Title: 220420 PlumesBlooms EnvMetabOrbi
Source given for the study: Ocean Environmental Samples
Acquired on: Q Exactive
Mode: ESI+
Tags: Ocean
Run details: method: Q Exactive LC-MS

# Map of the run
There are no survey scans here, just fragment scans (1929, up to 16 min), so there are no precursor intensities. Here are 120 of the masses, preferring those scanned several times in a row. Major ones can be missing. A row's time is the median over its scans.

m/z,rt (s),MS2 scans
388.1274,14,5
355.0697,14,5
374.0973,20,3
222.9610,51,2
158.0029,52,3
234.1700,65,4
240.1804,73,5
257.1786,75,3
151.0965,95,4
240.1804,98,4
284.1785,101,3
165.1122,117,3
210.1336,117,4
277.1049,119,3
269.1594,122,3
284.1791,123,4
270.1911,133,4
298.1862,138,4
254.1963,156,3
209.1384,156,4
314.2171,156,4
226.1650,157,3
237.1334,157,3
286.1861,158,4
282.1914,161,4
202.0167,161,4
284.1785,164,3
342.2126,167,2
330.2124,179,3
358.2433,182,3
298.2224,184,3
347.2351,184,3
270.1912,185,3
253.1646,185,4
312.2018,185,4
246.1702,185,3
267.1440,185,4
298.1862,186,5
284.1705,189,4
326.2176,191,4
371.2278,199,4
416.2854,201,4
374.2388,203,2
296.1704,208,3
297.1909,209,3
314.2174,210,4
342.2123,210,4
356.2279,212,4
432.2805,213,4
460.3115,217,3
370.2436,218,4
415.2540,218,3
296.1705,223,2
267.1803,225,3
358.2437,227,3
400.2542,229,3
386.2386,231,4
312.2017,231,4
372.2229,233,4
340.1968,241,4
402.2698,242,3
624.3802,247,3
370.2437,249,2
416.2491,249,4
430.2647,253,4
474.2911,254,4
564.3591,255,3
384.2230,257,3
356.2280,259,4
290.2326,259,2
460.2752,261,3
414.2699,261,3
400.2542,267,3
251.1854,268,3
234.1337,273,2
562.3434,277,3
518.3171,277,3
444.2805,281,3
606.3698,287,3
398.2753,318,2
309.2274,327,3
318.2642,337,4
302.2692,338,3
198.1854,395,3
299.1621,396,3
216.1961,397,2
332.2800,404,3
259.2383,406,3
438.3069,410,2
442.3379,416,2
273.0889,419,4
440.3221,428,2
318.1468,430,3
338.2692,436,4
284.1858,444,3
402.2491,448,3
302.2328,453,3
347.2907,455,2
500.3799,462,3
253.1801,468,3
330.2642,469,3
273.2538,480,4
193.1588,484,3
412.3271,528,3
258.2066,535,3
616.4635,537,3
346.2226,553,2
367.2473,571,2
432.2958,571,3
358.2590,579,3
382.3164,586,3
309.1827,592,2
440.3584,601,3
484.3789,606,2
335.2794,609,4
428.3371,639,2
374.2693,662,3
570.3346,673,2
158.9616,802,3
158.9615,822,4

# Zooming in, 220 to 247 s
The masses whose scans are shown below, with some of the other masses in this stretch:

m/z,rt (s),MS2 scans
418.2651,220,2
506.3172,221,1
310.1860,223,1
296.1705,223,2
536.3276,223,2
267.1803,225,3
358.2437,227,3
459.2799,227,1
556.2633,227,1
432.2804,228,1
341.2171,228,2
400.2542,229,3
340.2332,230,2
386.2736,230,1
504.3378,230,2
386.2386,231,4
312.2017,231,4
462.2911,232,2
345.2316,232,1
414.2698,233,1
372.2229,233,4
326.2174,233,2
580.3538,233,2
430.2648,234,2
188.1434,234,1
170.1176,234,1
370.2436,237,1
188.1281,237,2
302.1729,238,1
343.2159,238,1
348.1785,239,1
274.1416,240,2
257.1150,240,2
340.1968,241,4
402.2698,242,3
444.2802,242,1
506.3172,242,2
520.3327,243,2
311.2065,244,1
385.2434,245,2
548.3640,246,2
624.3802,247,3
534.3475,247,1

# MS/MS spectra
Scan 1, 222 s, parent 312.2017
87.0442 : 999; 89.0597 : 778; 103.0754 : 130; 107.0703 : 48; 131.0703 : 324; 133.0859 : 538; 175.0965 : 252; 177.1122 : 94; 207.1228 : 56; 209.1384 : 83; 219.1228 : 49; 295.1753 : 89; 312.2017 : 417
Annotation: Ion C13H30NO7+, likely [M+NH4]+ of C13H26O7; structure open. Estimated probability 0.80.
Assigned peaks: 312.2017 = precursor; 295.1753 = C13H27O7+ (loss of NH3); 219.1228 = C10H19O5+; 209.1384 = C9H21O5+ (loss of C4H9NO2); 207.1228 = C9H19O5+ (loss of C4H11NO2); 177.1122 = C8H17O4+ (loss of C5H13NO3); 131.0703 = C6H11O3+; 107.0703 = C4H11O3+; 103.0754 = C5H11O2+; 89.0597 = C4H9O2+; 87.0442 = C4H7O2+
Possible structures for C13H26O7 [M+NH4]+ (probability): COCCOCCOCCOCCOCCC(=O)OC, p=29%; OCCOCCOCCOCCOCCOCC1CO1, p=4%; COCCOCCOCCOCCOCCOCC=O, p=4%; something else, p=63%

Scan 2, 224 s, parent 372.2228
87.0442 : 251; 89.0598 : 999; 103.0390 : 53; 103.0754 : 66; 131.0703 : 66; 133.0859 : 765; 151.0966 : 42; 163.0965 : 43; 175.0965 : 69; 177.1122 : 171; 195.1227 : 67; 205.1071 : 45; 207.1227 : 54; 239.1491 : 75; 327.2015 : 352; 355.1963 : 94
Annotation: Ion C15H34NO9+, likely [M+NH4]+ of C15H30O9; structure open. Estimated probability 0.95. Likely class: Carboxylic acids and derivatives.
Assigned peaks: 355.1963 = C15H31O9+ (loss of NH3); 327.2015 = C14H31O8+ (loss of CH3NO); 239.1491 = C10H23O6+ (loss of C5H11NO3); 207.1227 = C9H19O5+ (loss of C6H15NO4); 195.1227 = C8H19O5+ (loss of C7H15NO4); 177.1122 = C8H17O4+ (loss of C7H17NO5); 175.0965 = C8H15O4+; 163.0965 = C7H15O4+; 151.0966 = C6H15O4+; 131.0703 = C6H11O3+; 103.0754 = C5H11O2+; 103.0390 = C4H7O3+; 89.0598 = C4H9O2+; 87.0442 = C4H7O2+
Possible structures for C15H30O9 [M+NH4]+ (probability): O=C(O)CCOCCOCCOCCOCCOCCOCCO, p=43%; COC(=O)COCCOCCOCCOCCOCCOCCO, p=9%; something else, p=48%

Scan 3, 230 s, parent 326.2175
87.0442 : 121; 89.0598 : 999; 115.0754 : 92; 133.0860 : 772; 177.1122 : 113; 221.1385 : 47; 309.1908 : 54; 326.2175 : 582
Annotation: Ion C14H32NO7+, likely [M+NH4]+ of C14H28O7; structure open. Estimated probability 0.93.
Assigned peaks: 326.2175 = precursor; 309.1908 = C14H29O7+ (loss of NH3); 221.1385 = C10H21O5+ (loss of C4H11NO2); 177.1122 = C8H17O4+ (loss of C6H15NO3); 115.0754 = C6H11O2+; 89.0598 = C4H9O2+; 87.0442 = C4H7O2+
Possible structures (probability): 21-Crown-7, C1COCCOCCOCCOCCOCCOCCO1 as [M+NH4]+, p=45%; C=COCCOCCOCCOCCOCCOCCO as [M+NH4]+, p=12%; 2-methyl-1,3,6,9,12,15,18-heptaoxacycloicosane, CC1OCCOCCOCCOCCOCCOCCO1 as [M+NH4]+, p=7%; NCCOCCOCCOCCOCCOCCOCCO as [M+H]+, p=3%; something else, p=33%

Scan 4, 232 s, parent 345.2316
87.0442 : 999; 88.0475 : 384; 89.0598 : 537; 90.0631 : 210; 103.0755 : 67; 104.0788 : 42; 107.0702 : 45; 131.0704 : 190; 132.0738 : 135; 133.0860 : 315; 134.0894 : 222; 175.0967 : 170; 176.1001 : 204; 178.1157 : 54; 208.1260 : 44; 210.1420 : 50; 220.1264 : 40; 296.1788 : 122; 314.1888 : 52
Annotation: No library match. Formula: undetermined. By mass alone: 131.0704 C6H11O3+, 103.0755 C5H11O2+, 89.0598 C4H9O2+, 87.0442 C4H7O2+. Possible markers: 89.0598 (polyethylene glycol unit).

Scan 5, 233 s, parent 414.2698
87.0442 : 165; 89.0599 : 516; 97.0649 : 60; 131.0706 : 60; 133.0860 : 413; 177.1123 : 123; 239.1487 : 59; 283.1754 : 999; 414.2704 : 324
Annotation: Ion C18H40NO9+, likely [M+NH4]+ of C18H36O9; structure open. Estimated probability 0.94.
Assigned peaks: 414.2704 = precursor; 283.1754 = C12H27O7+ (loss of C6H13NO2); 239.1487 = C10H23O6+ (loss of C8H17NO3); 177.1123 = C8H17O4+; 131.0706 = C6H11O3+; 97.0649 = C6H9O+; 89.0599 = C4H9O2+; 87.0442 = C4H7O2+

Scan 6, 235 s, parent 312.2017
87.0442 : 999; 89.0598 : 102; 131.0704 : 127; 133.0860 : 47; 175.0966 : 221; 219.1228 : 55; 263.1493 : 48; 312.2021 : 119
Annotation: Ion C13H30NO7+, likely [M+NH4]+ of C13H26O7; structure open. Estimated probability 0.99. Likely class: Organooxygen compounds.
Assigned peaks: 312.2021 = precursor; 263.1493 = C12H23O6+; 219.1228 = C10H19O5+; 131.0704 = C6H11O3+; 89.0598 = C4H9O2+; 87.0442 = C4H7O2+
Possible structures for C13H26O7 [M+NH4]+ (probability): COCCOCCOCCOCCOCCOC(C)=O, p=18%; 2-methoxy-1,4,7,10,13,16-hexaoxacyclooctadecane, COC1COCCOCCOCCOCCOCCO1, p=7%; COCCOCCOCCOCCOCCOCC=O, p=3%; something else, p=72%

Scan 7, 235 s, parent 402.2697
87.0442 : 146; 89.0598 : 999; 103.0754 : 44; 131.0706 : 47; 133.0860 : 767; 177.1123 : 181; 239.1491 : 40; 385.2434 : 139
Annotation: Ion C17H40NO9+, likely [M+NH4]+ of C17H36O9; structure open. Estimated probability 0.98. Likely class: Organooxygen compounds.
Assigned peaks: 385.2434 = C17H37O9+ (loss of NH3); 239.1491 = C10H23O6+ (loss of C7H17NO3); 177.1123 = C8H17O4+; 131.0706 = C6H11O3+; 103.0754 = C5H11O2+; 89.0598 = C4H9O2+; 87.0442 = C4H7O2+
Possible structures for C17H36O9 [M+NH4]+ (probability): COCCOCCOCCOCCOCCOCCOCCOCCO, p=23%; OCCOCCOCCOCCCOCCOCCOCCOCCO (in silico), p=6%; OCCOCCOCCCOCCOCCOCCOCCOCCO (in silico), p=3%; something else, p=68%

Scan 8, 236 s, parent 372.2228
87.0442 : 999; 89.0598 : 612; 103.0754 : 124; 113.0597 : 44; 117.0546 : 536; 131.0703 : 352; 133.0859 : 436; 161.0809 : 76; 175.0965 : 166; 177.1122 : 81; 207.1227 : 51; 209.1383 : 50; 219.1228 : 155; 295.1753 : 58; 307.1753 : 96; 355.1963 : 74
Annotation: Ion C15H34NO9+, likely [M+NH4]+ of C15H30O9; structure open. Estimated probability 0.87.
Assigned peaks: 355.1963 = C15H31O9+ (loss of NH3); 307.1753 = C14H27O7+; 295.1753 = C13H27O7+ (loss of C2H7NO2); 209.1383 = C9H21O5+ (loss of C6H13NO4); 207.1227 = C9H19O5+ (loss of C6H15NO4); 177.1122 = C8H17O4+ (loss of C7H17NO5); 175.0965 = C8H15O4+; 161.0809 = C7H13O4+; 131.0703 = C6H11O3+; 117.0546 = C5H9O3+; 113.0597 = C6H9O2+; 103.0754 = C5H11O2+; 89.0598 = C4H9O2+; 87.0442 = C4H7O2+
Possible structures for C15H30O9 [M+NH4]+ (probability): O=C(O)CCOCCOCCOCCOCCOCCOCCO, p=12%; CC(=O)OCCOCCOCCOCCOCCOCCOCO (in silico), p=5%; CC(=O)OCOCCOCCOCCOCCOCCOCCO (in silico), p=4%; something else, p=79%

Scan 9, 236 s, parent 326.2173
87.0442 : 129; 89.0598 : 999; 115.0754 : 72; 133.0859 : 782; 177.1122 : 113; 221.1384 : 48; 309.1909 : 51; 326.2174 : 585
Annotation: Ion C14H32NO7+, likely [M+NH4]+ of C14H28O7; structure open. Estimated probability 0.93.
Assigned peaks: 326.2174 = precursor; 309.1909 = C14H29O7+ (loss of NH3); 221.1384 = C10H21O5+ (loss of C4H11NO2); 177.1122 = C8H17O4+ (loss of C6H15NO3); 115.0754 = C6H11O2+; 89.0598 = C4H9O2+; 87.0442 = C4H7O2+
Possible structures (probability): 21-Crown-7, C1COCCOCCOCCOCCOCCOCCO1 as [M+NH4]+, p=45%; C=COCCOCCOCCOCCOCCOCCO as [M+NH4]+, p=12%; 2-methyl-1,3,6,9,12,15,18-heptaoxacycloicosane, CC1OCCOCCOCCOCCOCCOCCO1 as [M+NH4]+, p=7%; NCCOCCOCCOCCOCCOCCOCCO as [M+H]+, p=3%; something else, p=33%

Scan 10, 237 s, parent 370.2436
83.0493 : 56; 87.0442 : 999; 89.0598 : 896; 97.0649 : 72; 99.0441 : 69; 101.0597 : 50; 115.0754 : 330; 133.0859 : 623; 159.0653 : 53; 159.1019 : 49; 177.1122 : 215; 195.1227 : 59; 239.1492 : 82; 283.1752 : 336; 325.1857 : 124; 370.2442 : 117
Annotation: Ion formula C16H36NO8+; adduct and structure open. Estimated probability 0.99.
Assigned peaks: 370.2442 = precursor; 325.1857 = C14H29O8+ (loss of C2H7N); 283.1752 = C12H27O7+ (loss of C4H9NO); 239.1492 = C10H23O6+ (loss of C6H13NO2); 195.1227 = C8H19O5+ (loss of C8H17NO3); 177.1122 = C8H17O4+ (loss of C8H19NO4); 159.1019 = C8H15O3+; 159.0653 = C7H11O4+; 115.0754 = C6H11O2+; 101.0597 = C5H9O2+; 99.0441 = C5H7O2+; 97.0649 = C6H9O+; 89.0598 = C4H9O2+; 87.0442 = C4H7O2+; 83.0493 = C5H7O+

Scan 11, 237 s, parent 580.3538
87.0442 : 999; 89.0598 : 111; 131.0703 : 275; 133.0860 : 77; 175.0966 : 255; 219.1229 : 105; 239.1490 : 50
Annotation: Ion formula probably C24H54NO14+. Estimated probability 0.66.
Assigned peaks: 239.1490 = C10H23O6+; 219.1229 = C10H19O5+; 175.0966 = C8H15O4+; 131.0703 = C6H11O3+; 89.0598 = C4H9O2+; 87.0442 = C4H7O2+
Possible structures for C24H50O14 [M+NH4]+ (probability): OCCOCCOCCOCCOCCOCCOCCOCCOCCOCCOCCOCCOO, p=20%; OCCOCCOCCOCCOCCOCCOOCCOCCOCCOCCOCCOCCO, p=4%; something else, p=76%

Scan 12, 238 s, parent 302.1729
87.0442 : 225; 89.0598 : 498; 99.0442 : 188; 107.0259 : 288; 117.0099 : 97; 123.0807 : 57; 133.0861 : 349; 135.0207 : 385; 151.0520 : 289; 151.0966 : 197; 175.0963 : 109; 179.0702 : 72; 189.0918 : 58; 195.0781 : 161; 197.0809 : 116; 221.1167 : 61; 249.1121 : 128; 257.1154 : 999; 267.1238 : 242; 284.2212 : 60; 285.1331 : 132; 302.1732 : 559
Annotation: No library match. Formula: undetermined. Precursor loses C2H7N to 257.1154. By mass alone: 151.0966 C6H15O4+, 123.0807 C8H11O+, 99.0442 C5H7O2+, 89.0598 C4H9O2+, 87.0442 C4H7O2+. Possible markers: 89.0598 (polyethylene glycol unit).

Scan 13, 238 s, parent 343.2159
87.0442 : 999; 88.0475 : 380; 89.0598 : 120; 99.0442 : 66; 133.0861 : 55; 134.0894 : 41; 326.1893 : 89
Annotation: Ion formula probably C14H32NO8+. What was isolated is the M+1 isotope of that ion. Estimated probability 0.55.

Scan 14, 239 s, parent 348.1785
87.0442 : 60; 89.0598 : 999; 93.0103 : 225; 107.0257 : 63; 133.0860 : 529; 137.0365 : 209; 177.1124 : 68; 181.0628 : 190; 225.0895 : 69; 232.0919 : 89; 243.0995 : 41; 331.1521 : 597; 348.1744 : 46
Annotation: Ion formula probably C17H27NNaO5+. Another ion of the same compound would help confirm this. Estimated probability 0.69.
Assigned peaks: 348.1744 = precursor; 331.1521 = C17H24NaO5+ (loss of NH3); 243.0995 = C13H16NaO3+ (loss of C4H11NO2); 87.0442 = C4H7O2+

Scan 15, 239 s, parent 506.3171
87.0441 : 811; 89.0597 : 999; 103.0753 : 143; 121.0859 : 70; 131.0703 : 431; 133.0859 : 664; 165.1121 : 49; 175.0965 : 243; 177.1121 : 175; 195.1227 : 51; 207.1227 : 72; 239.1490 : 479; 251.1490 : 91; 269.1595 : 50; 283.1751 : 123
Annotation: Ion C21H48NO12+, likely [M+NH4]+ of C21H44O12; structure open. Estimated probability 0.94. Likely class: Organooxygen compounds.
Assigned peaks: 283.1751 = C12H27O7+; 269.1595 = C11H25O7+; 251.1490 = C11H23O6+; 239.1490 = C10H23O6+; 207.1227 = C9H19O5+; 195.1227 = C8H19O5+; 177.1121 = C8H17O4+; 175.0965 = C8H15O4+; 165.1121 = C7H17O4+; 131.0703 = C6H11O3+; 121.0859 = C5H13O3+; 103.0753 = C5H11O2+; 89.0597 = C4H9O2+; 87.0441 = C4H7O2+

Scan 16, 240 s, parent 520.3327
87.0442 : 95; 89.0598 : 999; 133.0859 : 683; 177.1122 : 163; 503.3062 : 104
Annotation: C22H46O12, seen as [M+NH4]+. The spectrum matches undecaethylene glycol, OCCOCCOCCOCCOCCOCCOCCOCCOCCOCCOCCO (MSI level 2). Compound class: Organooxygen compounds.
Assigned peaks: 503.3062 = C22H47O12+ (loss of NH3); 177.1122 = C8H17O4+ from *CCOCCOCCOCCO; 89.0598 = C4H9O2+ from *CCOCCO; 87.0442 = C4H7O2+

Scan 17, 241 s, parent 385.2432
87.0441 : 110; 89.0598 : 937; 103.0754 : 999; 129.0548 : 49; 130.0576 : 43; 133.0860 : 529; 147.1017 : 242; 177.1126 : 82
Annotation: Comes out with scan 7, and the two masses fit one molecule, C17H36O9, as [M+NH4]+ there and [M+H]+ here. So this ion is probably C17H37O9+.
Assigned peaks: 177.1126 = C8H17O4+; 147.1017 = C7H15O3+; 129.0548 = C6H9O3+; 103.0754 = C5H11O2+; 89.0598 = C4H9O2+; 87.0441 = C4H7O2+

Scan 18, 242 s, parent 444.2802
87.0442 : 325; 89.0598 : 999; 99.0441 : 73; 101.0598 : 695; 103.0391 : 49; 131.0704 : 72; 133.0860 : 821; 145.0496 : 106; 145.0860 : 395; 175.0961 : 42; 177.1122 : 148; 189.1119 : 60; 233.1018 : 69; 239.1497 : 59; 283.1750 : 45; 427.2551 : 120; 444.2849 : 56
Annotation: Ion C19H42NO10+, likely [M+NH4]+ of C19H38O10; structure open. Estimated probability 0.97.
Assigned peaks: 444.2849 = precursor; 427.2551 = C19H39O10+ (loss of NH3); 283.1750 = C12H27O7+ (loss of C7H15NO3); 239.1497 = C10H23O6+; 233.1018 = C10H17O6+; 189.1119 = C9H17O4+; 177.1122 = C8H17O4+; 175.0961 = C8H15O4+; 145.0860 = C7H13O3+; 145.0496 = C6H9O4+; 131.0704 = C6H11O3+; 103.0391 = C4H7O3+; 101.0598 = C5H9O2+; 99.0441 = C5H7O2+; 89.0598 = C4H9O2+; 87.0442 = C4H7O2+
Possible structures for C19H38O10 [M+NH4]+ (probability): CCOC(=O)CCOCCOCCOCCOCCOCCOCCOCCO, p=23%; OCCOCCOCCOCCOCCOCCOCCOCC1COCCO1 (in silico), p=6%; something else, p=71%

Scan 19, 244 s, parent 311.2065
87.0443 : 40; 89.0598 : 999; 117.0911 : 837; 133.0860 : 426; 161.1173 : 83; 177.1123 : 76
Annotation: Ion formula C14H31O7+; adduct and structure open. Estimated probability 1.00. Likely class: Organooxygen compounds.
Assigned peaks: 177.1123 = C8H17O4+ (loss of C6H14O3); 161.1173 = C8H17O3+ (loss of C6H14O4); 117.0911 = C6H13O2+ (loss of C8H18O5); 89.0598 = C4H9O2+; 87.0443 = C4H7O2+

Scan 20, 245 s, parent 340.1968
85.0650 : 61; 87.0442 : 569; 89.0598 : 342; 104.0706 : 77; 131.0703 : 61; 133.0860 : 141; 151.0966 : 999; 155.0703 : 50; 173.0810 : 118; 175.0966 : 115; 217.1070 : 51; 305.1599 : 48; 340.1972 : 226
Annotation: Ion C14H30NO8+, likely [M+NH4]+ of C14H26O8; structure open. Estimated probability 0.96.
Assigned peaks: 340.1972 = precursor; 305.1599 = C14H25O7+ (loss of H2O + NH3); 175.0966 = C8H15O4+ (loss of C6H15NO4); 173.0810 = C8H13O4+; 155.0703 = C8H11O3+; 151.0966 = C6H15O4+ (loss of C8H15NO4); 131.0703 = C6H11O3+; 89.0598 = C4H9O2+; 87.0442 = C4H7O2+; 85.0650 = C5H9O+

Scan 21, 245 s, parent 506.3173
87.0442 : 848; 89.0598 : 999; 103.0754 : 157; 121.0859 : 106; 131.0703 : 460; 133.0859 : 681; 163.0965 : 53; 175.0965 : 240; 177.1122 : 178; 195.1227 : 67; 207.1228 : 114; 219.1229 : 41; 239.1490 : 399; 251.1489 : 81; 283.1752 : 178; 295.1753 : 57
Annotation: Ion C21H48NO12+, likely [M+NH4]+ of C21H44O12; structure open. Estimated probability 0.94.
Assigned peaks: 283.1752 = C12H27O7+; 251.1489 = C11H23O6+; 239.1490 = C10H23O6+; 219.1229 = C10H19O5+; 207.1228 = C9H19O5+; 195.1227 = C8H19O5+; 177.1122 = C8H17O4+; 175.0965 = C8H15O4+; 163.0965 = C7H15O4+; 131.0703 = C6H11O3+; 121.0859 = C5H13O3+; 103.0754 = C5H11O2+; 89.0598 = C4H9O2+; 87.0442 = C4H7O2+

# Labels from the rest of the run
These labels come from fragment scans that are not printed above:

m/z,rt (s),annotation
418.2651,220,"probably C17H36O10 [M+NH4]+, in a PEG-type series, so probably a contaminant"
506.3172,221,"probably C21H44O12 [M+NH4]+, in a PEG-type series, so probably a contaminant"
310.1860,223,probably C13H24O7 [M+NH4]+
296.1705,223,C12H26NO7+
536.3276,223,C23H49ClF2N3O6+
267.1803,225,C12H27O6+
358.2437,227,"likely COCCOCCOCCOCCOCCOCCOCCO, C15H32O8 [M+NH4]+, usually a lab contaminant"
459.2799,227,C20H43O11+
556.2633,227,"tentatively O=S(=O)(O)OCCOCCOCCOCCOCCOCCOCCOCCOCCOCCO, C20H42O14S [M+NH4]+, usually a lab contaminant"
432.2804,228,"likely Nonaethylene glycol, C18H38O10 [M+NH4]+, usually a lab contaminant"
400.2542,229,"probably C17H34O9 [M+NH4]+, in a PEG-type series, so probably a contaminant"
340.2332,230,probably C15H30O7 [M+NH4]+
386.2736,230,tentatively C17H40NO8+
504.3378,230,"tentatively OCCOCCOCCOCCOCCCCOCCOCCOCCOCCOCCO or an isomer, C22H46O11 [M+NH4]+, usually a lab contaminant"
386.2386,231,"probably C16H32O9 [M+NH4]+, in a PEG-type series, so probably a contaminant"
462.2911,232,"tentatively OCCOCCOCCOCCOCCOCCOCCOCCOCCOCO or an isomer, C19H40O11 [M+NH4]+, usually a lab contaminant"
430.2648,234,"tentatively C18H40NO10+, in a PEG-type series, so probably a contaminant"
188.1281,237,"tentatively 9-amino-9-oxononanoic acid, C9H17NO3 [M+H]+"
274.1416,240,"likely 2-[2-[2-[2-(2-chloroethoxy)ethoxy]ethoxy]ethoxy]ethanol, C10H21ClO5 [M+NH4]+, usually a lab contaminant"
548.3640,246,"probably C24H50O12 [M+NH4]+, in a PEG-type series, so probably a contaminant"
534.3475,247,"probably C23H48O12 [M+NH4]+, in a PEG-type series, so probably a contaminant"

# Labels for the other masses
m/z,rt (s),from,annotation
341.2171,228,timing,"probably [M+H]+ of the molecule that gives 358.2437 (likely COCCOCCOCCOCCOCCOCCOCCO), usually a lab contaminant"
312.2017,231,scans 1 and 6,"probably C13H26O7 [M+NH4]+, in a PEG-type series, so probably a contaminant"
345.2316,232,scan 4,not assigned
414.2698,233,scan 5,"probably C18H36O9 [M+NH4]+, in a PEG-type series, so probably a contaminant"
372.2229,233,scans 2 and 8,"probably C15H30O9 [M+NH4]+, in a PEG-type series, so probably a contaminant"
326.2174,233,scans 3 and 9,"probably C14H28O7 [M+NH4]+, in a PEG-type series, so probably a contaminant"
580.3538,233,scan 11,"tentatively C24H54NO14+, in a PEG-type series, so probably a contaminant"
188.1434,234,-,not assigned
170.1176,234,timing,probably [M+H-H2O]+ of the molecule that gives 188.1281 (tentatively 9-amino-9-oxononanoic acid)
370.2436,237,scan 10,"C16H36NO8+, in a PEG-type series, so probably a contaminant"
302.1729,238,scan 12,not assigned
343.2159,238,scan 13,perhaps an isotope peak of C14H32NO8+
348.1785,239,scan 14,tentatively C17H27NNaO5+
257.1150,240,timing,"probably [M+H]+ of the molecule that gives 274.1416 (C10H21ClO5), usually a lab contaminant"
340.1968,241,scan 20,probably C14H26O8 [M+NH4]+
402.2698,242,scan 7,"probably C17H36O9 [M+NH4]+, in a PEG-type series, so probably a contaminant"
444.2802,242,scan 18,"probably C19H38O10 [M+NH4]+, in a PEG-type series, so probably a contaminant"
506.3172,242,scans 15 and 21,"probably C21H44O12 [M+NH4]+, in a PEG-type series, so probably a contaminant"
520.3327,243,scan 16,"putatively undecaethylene glycol, C22H46O12 [M+NH4]+, usually a lab contaminant"
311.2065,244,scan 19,C14H31O7+
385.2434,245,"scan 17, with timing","probably [M+H]+ of the molecule that gives 402.2698 (C17H36O9), in a PEG-type series, so probably a contaminant"
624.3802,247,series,"likely an ethoxylated polymer, in a series with steps of C2H4O"

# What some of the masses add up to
- At 227 s, 2 masses probably come from one molecule, likely COCCOCCOCCOCCOCCOCCOCCO (C15H32O8), usually a lab contaminant: 358.2437 [M+NH4]+ and 341.2171 [M+H]+.
- At 237 s, 2 masses probably come from one molecule, tentatively 9-amino-9-oxononanoic acid (C9H17NO3): 188.1281 [M+H]+ and 170.1176 [M+H-H2O]+.
- At 240 s, 2 masses probably come from one molecule, likely 2-[2-[2-[2-(2-chloroethoxy)ethoxy]ethoxy]ethoxy]ethanol (C10H21ClO5), usually a lab contaminant: 274.1416 [M+NH4]+ and 257.1150 [M+H]+.
- At 242 s, 2 masses probably come from one molecule, C17H36O9, in a PEG-type series, so probably a contaminant: 402.2698 [M+NH4]+ and 385.2434 [M+H]+.